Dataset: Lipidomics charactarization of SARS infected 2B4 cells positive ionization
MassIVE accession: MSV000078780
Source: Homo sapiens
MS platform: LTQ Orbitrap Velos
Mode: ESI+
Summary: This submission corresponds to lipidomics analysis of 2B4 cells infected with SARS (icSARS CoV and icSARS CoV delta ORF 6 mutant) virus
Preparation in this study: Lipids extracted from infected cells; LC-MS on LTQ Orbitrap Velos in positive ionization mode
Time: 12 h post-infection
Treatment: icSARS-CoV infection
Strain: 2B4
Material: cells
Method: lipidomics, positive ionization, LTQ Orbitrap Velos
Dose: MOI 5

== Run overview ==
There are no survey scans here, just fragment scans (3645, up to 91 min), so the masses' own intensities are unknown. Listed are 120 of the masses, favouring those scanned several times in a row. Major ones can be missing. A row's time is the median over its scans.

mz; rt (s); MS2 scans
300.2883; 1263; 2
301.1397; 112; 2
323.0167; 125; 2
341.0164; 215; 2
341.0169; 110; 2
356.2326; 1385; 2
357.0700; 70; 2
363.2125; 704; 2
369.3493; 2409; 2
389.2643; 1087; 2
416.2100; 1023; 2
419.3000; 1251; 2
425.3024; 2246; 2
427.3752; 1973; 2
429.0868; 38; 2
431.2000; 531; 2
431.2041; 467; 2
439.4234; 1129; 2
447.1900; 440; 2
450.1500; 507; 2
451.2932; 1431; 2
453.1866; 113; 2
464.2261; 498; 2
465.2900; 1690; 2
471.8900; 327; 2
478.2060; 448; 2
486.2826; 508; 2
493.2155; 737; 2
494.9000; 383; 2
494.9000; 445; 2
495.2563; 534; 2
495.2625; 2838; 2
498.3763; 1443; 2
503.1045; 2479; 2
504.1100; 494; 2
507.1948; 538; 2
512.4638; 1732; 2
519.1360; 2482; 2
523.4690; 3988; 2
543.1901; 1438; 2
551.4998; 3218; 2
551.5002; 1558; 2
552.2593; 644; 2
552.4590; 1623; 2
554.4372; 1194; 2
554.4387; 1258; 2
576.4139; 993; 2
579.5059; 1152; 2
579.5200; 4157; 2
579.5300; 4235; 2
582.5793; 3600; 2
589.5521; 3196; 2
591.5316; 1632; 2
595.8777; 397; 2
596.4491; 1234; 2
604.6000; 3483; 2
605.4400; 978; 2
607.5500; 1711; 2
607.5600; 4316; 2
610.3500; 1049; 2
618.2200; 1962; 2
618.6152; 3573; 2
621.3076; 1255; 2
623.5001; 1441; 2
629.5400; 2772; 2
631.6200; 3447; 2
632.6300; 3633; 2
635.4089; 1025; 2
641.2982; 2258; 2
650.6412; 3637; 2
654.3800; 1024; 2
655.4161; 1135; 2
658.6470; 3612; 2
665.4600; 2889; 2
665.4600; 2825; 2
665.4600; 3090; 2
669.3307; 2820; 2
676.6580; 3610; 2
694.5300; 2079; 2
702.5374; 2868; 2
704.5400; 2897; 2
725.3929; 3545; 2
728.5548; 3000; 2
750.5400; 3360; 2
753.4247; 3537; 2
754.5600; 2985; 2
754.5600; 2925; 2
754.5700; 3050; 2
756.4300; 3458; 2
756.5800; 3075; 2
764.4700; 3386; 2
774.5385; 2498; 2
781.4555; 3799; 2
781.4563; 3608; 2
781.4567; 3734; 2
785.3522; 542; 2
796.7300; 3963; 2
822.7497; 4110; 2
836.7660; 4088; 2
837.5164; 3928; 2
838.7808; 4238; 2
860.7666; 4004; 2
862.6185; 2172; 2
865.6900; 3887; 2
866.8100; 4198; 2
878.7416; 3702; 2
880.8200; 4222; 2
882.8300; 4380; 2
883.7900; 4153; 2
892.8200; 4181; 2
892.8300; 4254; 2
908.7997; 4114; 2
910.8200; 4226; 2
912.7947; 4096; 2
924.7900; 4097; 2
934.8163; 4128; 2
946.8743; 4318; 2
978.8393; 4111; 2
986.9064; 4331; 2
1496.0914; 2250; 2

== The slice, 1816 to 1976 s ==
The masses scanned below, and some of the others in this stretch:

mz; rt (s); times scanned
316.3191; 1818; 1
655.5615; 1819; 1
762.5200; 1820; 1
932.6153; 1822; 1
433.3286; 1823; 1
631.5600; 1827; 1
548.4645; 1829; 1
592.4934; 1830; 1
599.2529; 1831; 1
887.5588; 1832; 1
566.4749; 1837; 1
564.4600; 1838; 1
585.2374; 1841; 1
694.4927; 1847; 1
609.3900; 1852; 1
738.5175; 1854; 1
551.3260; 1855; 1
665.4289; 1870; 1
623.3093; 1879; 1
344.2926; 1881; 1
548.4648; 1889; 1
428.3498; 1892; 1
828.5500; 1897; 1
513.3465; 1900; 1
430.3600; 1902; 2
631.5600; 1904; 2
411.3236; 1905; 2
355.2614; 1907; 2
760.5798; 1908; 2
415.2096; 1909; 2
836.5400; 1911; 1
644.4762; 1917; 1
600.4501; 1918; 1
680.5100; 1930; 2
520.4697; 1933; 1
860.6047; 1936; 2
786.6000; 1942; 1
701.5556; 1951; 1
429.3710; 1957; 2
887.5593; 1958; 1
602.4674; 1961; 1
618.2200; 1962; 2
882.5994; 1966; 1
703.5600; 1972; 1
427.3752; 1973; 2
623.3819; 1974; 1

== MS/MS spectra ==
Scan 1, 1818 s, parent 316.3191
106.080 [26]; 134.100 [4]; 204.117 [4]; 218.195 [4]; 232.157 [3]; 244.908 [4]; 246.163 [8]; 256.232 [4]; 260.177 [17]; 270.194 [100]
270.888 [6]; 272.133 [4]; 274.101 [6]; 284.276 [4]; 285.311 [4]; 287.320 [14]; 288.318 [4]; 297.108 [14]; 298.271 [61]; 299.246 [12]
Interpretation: Tentative composition C19H42NO2+.

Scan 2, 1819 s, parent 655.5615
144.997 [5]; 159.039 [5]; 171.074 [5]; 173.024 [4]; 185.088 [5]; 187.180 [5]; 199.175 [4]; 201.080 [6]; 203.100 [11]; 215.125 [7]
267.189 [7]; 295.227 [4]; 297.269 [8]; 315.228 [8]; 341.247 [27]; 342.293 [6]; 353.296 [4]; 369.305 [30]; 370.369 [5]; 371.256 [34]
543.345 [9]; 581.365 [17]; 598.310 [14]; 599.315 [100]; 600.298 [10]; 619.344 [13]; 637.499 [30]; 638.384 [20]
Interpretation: The ion is C43H75O4+. This scan alone may not settle the call. Some main peaks are unassigned, so the spectrum may be mixed.

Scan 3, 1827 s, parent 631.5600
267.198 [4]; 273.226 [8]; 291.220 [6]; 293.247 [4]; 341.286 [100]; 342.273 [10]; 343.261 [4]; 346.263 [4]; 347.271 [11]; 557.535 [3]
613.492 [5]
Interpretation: Tentative composition C41H75O4+. This scan alone may not settle the call.

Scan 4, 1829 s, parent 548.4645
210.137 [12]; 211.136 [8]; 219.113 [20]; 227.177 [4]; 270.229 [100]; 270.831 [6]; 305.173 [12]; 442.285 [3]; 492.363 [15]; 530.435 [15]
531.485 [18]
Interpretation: Tentative composition C34H62NO4+. This scan alone may not settle the call. Some main peaks are unassigned, so the spectrum may be mixed.

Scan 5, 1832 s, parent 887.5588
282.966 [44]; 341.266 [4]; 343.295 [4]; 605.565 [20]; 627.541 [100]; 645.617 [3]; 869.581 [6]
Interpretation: Tentative composition C47H84O13P+. This scan alone may not settle the call.

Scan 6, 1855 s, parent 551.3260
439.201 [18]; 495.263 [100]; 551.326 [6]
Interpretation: C34H48O4P+; most likely C34H47O4P as [M+H]+. No structure assigned. (p = 0.74).
Annotated peaks:
439.201 C26H32O4P+ (C8H16 lost)
495.263 C30H40O4P+ (C4H8 lost)
551.326 C34H48O4P+ precursor
Candidates for C34H47O4P [M+H]+, with the chance of each:
bis(2,4-ditert-butylphenyl) phenyl phosphate, CC(C)(C)c1ccc(OP(=O)(Oc2ccccc2)Oc2ccc(C(C)(C)C)cc2C(C)(C)C)c(C(C)(C)C)c1 0.14
CC(C)(C)c1ccc(OP(=O)(Oc2ccc(C(C)(C)C)cc2)Oc2ccc(C(C)(C)C)cc2C(C)(C)C)cc1 (in silico) 0.03
something else 0.83

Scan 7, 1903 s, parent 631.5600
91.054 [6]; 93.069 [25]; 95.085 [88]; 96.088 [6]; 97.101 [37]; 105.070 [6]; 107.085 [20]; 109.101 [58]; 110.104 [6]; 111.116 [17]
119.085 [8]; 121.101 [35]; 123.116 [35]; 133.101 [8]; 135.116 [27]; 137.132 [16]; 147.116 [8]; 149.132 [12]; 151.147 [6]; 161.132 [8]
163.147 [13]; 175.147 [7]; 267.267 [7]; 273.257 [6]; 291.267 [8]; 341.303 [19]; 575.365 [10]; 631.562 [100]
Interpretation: Tentative composition C41H75O4+.
Annotated peaks:
91.054 C7H7+
93.069 C7H9+
95.085 C7H11+
97.101 C7H13+
105.070 C8H9+
107.085 C8H11+
109.101 C8H13+
111.116 C8H15+
119.085 C9H11+
121.101 C9H13+
123.116 C9H15+
133.101 C10H13+
135.116 C10H15+
137.132 C10H17+
147.116 C11H15+
149.132 C11H17+
151.147 C11H19+
161.132 C12H17+
163.147 C12H19+
175.147 C13H19+
267.267 C18H35O+
273.257 C20H33+
291.267 C20H35O+
341.303 C21H41O3+
631.562 C41H75O4+ precursor

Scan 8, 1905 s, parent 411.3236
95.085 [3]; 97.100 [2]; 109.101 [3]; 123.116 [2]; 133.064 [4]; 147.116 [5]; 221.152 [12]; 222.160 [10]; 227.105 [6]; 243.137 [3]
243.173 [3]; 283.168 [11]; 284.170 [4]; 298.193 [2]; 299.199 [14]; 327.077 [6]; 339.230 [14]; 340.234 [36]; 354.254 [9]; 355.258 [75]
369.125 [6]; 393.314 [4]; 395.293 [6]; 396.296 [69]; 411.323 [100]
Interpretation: Tentative composition C28H43O2+.

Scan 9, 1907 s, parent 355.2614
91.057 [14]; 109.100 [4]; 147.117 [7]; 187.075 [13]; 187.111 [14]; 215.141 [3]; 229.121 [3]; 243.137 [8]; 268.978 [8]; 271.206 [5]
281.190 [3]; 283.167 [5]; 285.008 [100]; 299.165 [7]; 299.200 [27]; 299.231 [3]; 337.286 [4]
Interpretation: Tentative composition C24H35O2+. This scan alone may not settle the call.

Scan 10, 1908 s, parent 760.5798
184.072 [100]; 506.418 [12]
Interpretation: C42H83NO8P+; most likely C42H82NO8P as [M+H]+. No structure assigned. (p = 0.99).
Annotated peaks:
184.072 C5H15NO4P+
506.418 C31H56NO4+

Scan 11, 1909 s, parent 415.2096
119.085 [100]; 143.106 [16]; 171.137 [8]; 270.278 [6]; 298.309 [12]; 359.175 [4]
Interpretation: Tentative composition C24H31O6+. (p = 0.74).
Annotated peaks:
119.085 C9H11+
143.106 C8H15O2+
171.137 C10H19O2+
Candidates for C24H30O6 [M+H]+, with the chance of each:
CCc1ccc(C2OC3COC(c4ccc(CC)cc4)OC3C(C(O)CO)O2)cc1 0.13
Dimethyldibenzylidene sorbitol, Cc1ccc(C2OC3COC(c4ccc(C)c(C)c4)OC3C(C(O)CO)O2)cc1C 0.10
something else 0.77

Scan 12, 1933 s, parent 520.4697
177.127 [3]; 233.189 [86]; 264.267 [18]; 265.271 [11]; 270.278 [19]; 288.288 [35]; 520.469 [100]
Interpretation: Level 4: C33H61NO3 | [M+H]+.
Annotated peaks:
233.189 C16H25O+
264.267 C18H34N+
270.278 C17H36NO+
288.288 C17H38NO2+
520.469 C33H62NO3+ precursor

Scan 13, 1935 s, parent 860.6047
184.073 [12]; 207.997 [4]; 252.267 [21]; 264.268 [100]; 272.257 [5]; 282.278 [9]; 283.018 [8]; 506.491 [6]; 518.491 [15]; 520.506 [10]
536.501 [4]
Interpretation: C46H86NO13+; most likely C46H85NO13 as [M+H]+. No structure assigned. (p = 0.99). Class: Sphingolipids.
Annotated peaks:
252.267 C17H34N+
264.268 C18H34N+
272.257 C16H34NO2+
282.278 C18H36NO+
506.491 C33H64NO2+
518.491 C34H64NO2+
520.506 C34H66NO2+

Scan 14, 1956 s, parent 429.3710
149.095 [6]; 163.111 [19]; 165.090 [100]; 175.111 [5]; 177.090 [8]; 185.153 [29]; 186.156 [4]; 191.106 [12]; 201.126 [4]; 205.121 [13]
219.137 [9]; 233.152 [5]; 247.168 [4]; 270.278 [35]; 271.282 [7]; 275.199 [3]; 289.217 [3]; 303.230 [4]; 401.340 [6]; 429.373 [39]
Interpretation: The ion is C29H49O2+. (p = 0.99). Class: Prenol lipids.
Annotated peaks:
149.095 C10H13O+
163.111 C11H15O+
165.090 C10H13O2+
175.111 C12H15O+
177.090 C11H13O2+
185.153 C11H21O2+
191.106 C12H15O2+
205.121 C13H17O2+
219.137 C14H19O2+
233.152 C15H21O2+ (C14H28 lost)
303.230 C20H31O2+ (C9H18 lost)
401.340 C27H45O2+ (C2H4 lost)
429.373 C29H49O2+ precursor
Candidates, with the chance of each:
Cc1c(C)c2c(c(C)c1O)C=CC(C)(CCCC(C)CCCC(C)CCCC(C)C)O2 as [M+H]+ 0.12
Tocopherylquinone, CC1=C(C)C(=O)C(CCC(C)(O)CCCC(C)CCCC(C)CCCC(C)C)=C(C)C1=O as [M+H-H2O]+ 0.09
Cc1c(C)c2c(c(C)c1O)CCC(C)(CCCC(C)CCCC(C)CCCC(C)(C)O)O2 as [M+H-H2O]+ 0.04
13-hydroxy-alpha-tocopherol, Cc1c(C)c2c(c(C)c1O)CCC(C)(CCCC(C)CCCC(C)CCCC(C)CO)O2 as [M+H-H2O]+ 0.03
something else 0.72

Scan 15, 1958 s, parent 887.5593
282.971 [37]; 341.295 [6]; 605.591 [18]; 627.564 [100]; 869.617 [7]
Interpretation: Tentative composition C47H84O13P+. This scan alone may not settle the call.

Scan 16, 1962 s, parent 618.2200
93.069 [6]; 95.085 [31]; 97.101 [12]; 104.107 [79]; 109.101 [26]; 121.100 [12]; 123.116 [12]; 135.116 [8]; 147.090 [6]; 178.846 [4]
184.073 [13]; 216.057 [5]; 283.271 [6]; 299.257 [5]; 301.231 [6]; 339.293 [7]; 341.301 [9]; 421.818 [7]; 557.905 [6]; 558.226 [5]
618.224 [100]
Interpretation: By mass alone: 135.116 C10H15+, 123.116 C9H15+, 121.100 C9H13+, 109.101 C8H13+, 104.107 C5H14NO+, 97.101 C7H13+, 95.085 C7H11+, 93.069 C7H9+.

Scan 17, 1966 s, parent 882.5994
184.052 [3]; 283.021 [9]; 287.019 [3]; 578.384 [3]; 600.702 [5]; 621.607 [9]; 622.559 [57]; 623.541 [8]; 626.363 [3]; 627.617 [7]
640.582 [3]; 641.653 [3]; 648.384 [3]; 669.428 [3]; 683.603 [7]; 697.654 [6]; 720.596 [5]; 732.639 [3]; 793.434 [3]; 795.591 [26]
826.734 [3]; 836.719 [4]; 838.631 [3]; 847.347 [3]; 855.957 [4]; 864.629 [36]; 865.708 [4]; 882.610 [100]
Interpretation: Tentative composition C45H89NO13P+. Another ion of the same compound would help confirm this. (p = 0.74).
Annotated peaks:
283.021 C8H12O9P+
626.363 C29H57NO11P+
640.582 C39H78NO5+
669.428 C33H66O11P+
720.596 C40H82NO9+ (C5H7O4P lost)
882.610 C45H89NO13P+ precursor

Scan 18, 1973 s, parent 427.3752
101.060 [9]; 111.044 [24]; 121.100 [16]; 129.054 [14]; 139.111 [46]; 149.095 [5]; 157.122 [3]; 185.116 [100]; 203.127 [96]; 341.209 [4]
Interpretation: C26H51O4+; most likely C26H50O4 as [M+H]+. No structure assigned. (p = 0.99).
Annotated peaks:
101.060 C5H9O2+
111.044 C6H7O2+
121.100 C9H13+
129.054 C6H9O3+
139.111 C9H15O+
149.095 C10H13O+
185.116 C10H17O3+
203.127 C10H19O4+
Candidates for C26H50O4 [M+H]+, with the chance of each:
bis (2ethylhexyl) sebacate, CCCCC(CC)COC(=O)CCCCCCCCC(=O)OCC(CC)CCCC 0.22
Dioctyl sebacate, CCCCCCCCOC(=O)CCCCCCCCC(=O)OCCCCCCCC 0.09
something else 0.69

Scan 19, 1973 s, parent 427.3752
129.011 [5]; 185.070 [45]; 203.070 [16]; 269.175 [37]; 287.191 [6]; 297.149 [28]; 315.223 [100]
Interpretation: The ion is C26H51O4+. This scan alone may not settle the call. Some main peaks are unassigned, so the spectrum may be mixed.

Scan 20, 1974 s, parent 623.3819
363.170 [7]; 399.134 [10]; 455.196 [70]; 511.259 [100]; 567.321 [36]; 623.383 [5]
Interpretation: Mass differences fit C4H8 to 567.321. Tentative formulas, best first: C38H56O5P+ 0.34.

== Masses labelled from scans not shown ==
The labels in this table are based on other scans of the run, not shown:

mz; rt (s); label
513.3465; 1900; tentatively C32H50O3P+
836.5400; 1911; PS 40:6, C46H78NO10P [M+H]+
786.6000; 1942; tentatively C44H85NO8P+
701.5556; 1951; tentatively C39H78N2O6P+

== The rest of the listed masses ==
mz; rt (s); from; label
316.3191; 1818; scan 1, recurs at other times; tentatively C19H42NO2+ (perhaps background, or a peak's tail)
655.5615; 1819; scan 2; probably C43H75O4+ (the spectrum may be mixed)
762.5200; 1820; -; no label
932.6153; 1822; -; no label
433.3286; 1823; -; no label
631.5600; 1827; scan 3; tentatively C41H75O4+
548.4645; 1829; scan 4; tentatively C34H62NO4+ (the spectrum may be mixed)
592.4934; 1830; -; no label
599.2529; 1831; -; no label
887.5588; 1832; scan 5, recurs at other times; tentatively C47H84O13P+ (perhaps background, or a peak's tail)
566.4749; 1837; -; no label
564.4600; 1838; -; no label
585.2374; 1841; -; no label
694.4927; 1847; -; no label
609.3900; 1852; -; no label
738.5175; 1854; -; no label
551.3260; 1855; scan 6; probably C34H47O4P [M+H]+
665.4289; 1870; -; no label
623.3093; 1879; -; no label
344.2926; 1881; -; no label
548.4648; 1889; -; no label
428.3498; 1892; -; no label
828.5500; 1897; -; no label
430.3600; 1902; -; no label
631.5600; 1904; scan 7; tentatively C41H75O4+
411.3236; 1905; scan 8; tentatively C28H43O2+
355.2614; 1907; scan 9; tentatively C24H35O2+
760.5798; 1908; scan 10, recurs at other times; probably C42H82NO8P [M+H]+ (perhaps background, or a peak's tail)
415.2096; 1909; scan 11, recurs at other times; tentatively C24H31O6+ (perhaps background, or a peak's tail)
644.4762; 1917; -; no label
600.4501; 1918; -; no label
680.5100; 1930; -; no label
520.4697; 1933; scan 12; probably C33H61NO3 [M+H]+
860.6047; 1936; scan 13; probably C46H85NO13 [M+H]+
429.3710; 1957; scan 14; C29H49O2+
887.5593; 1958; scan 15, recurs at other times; tentatively C47H84O13P+ (perhaps background, or a peak's tail)
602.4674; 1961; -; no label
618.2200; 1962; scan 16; no label
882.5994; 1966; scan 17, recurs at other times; tentatively C45H89NO13P+ (perhaps background, or a peak's tail)
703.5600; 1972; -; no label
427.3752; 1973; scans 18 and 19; probably C26H50O4 [M+H]+
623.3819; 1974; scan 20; no label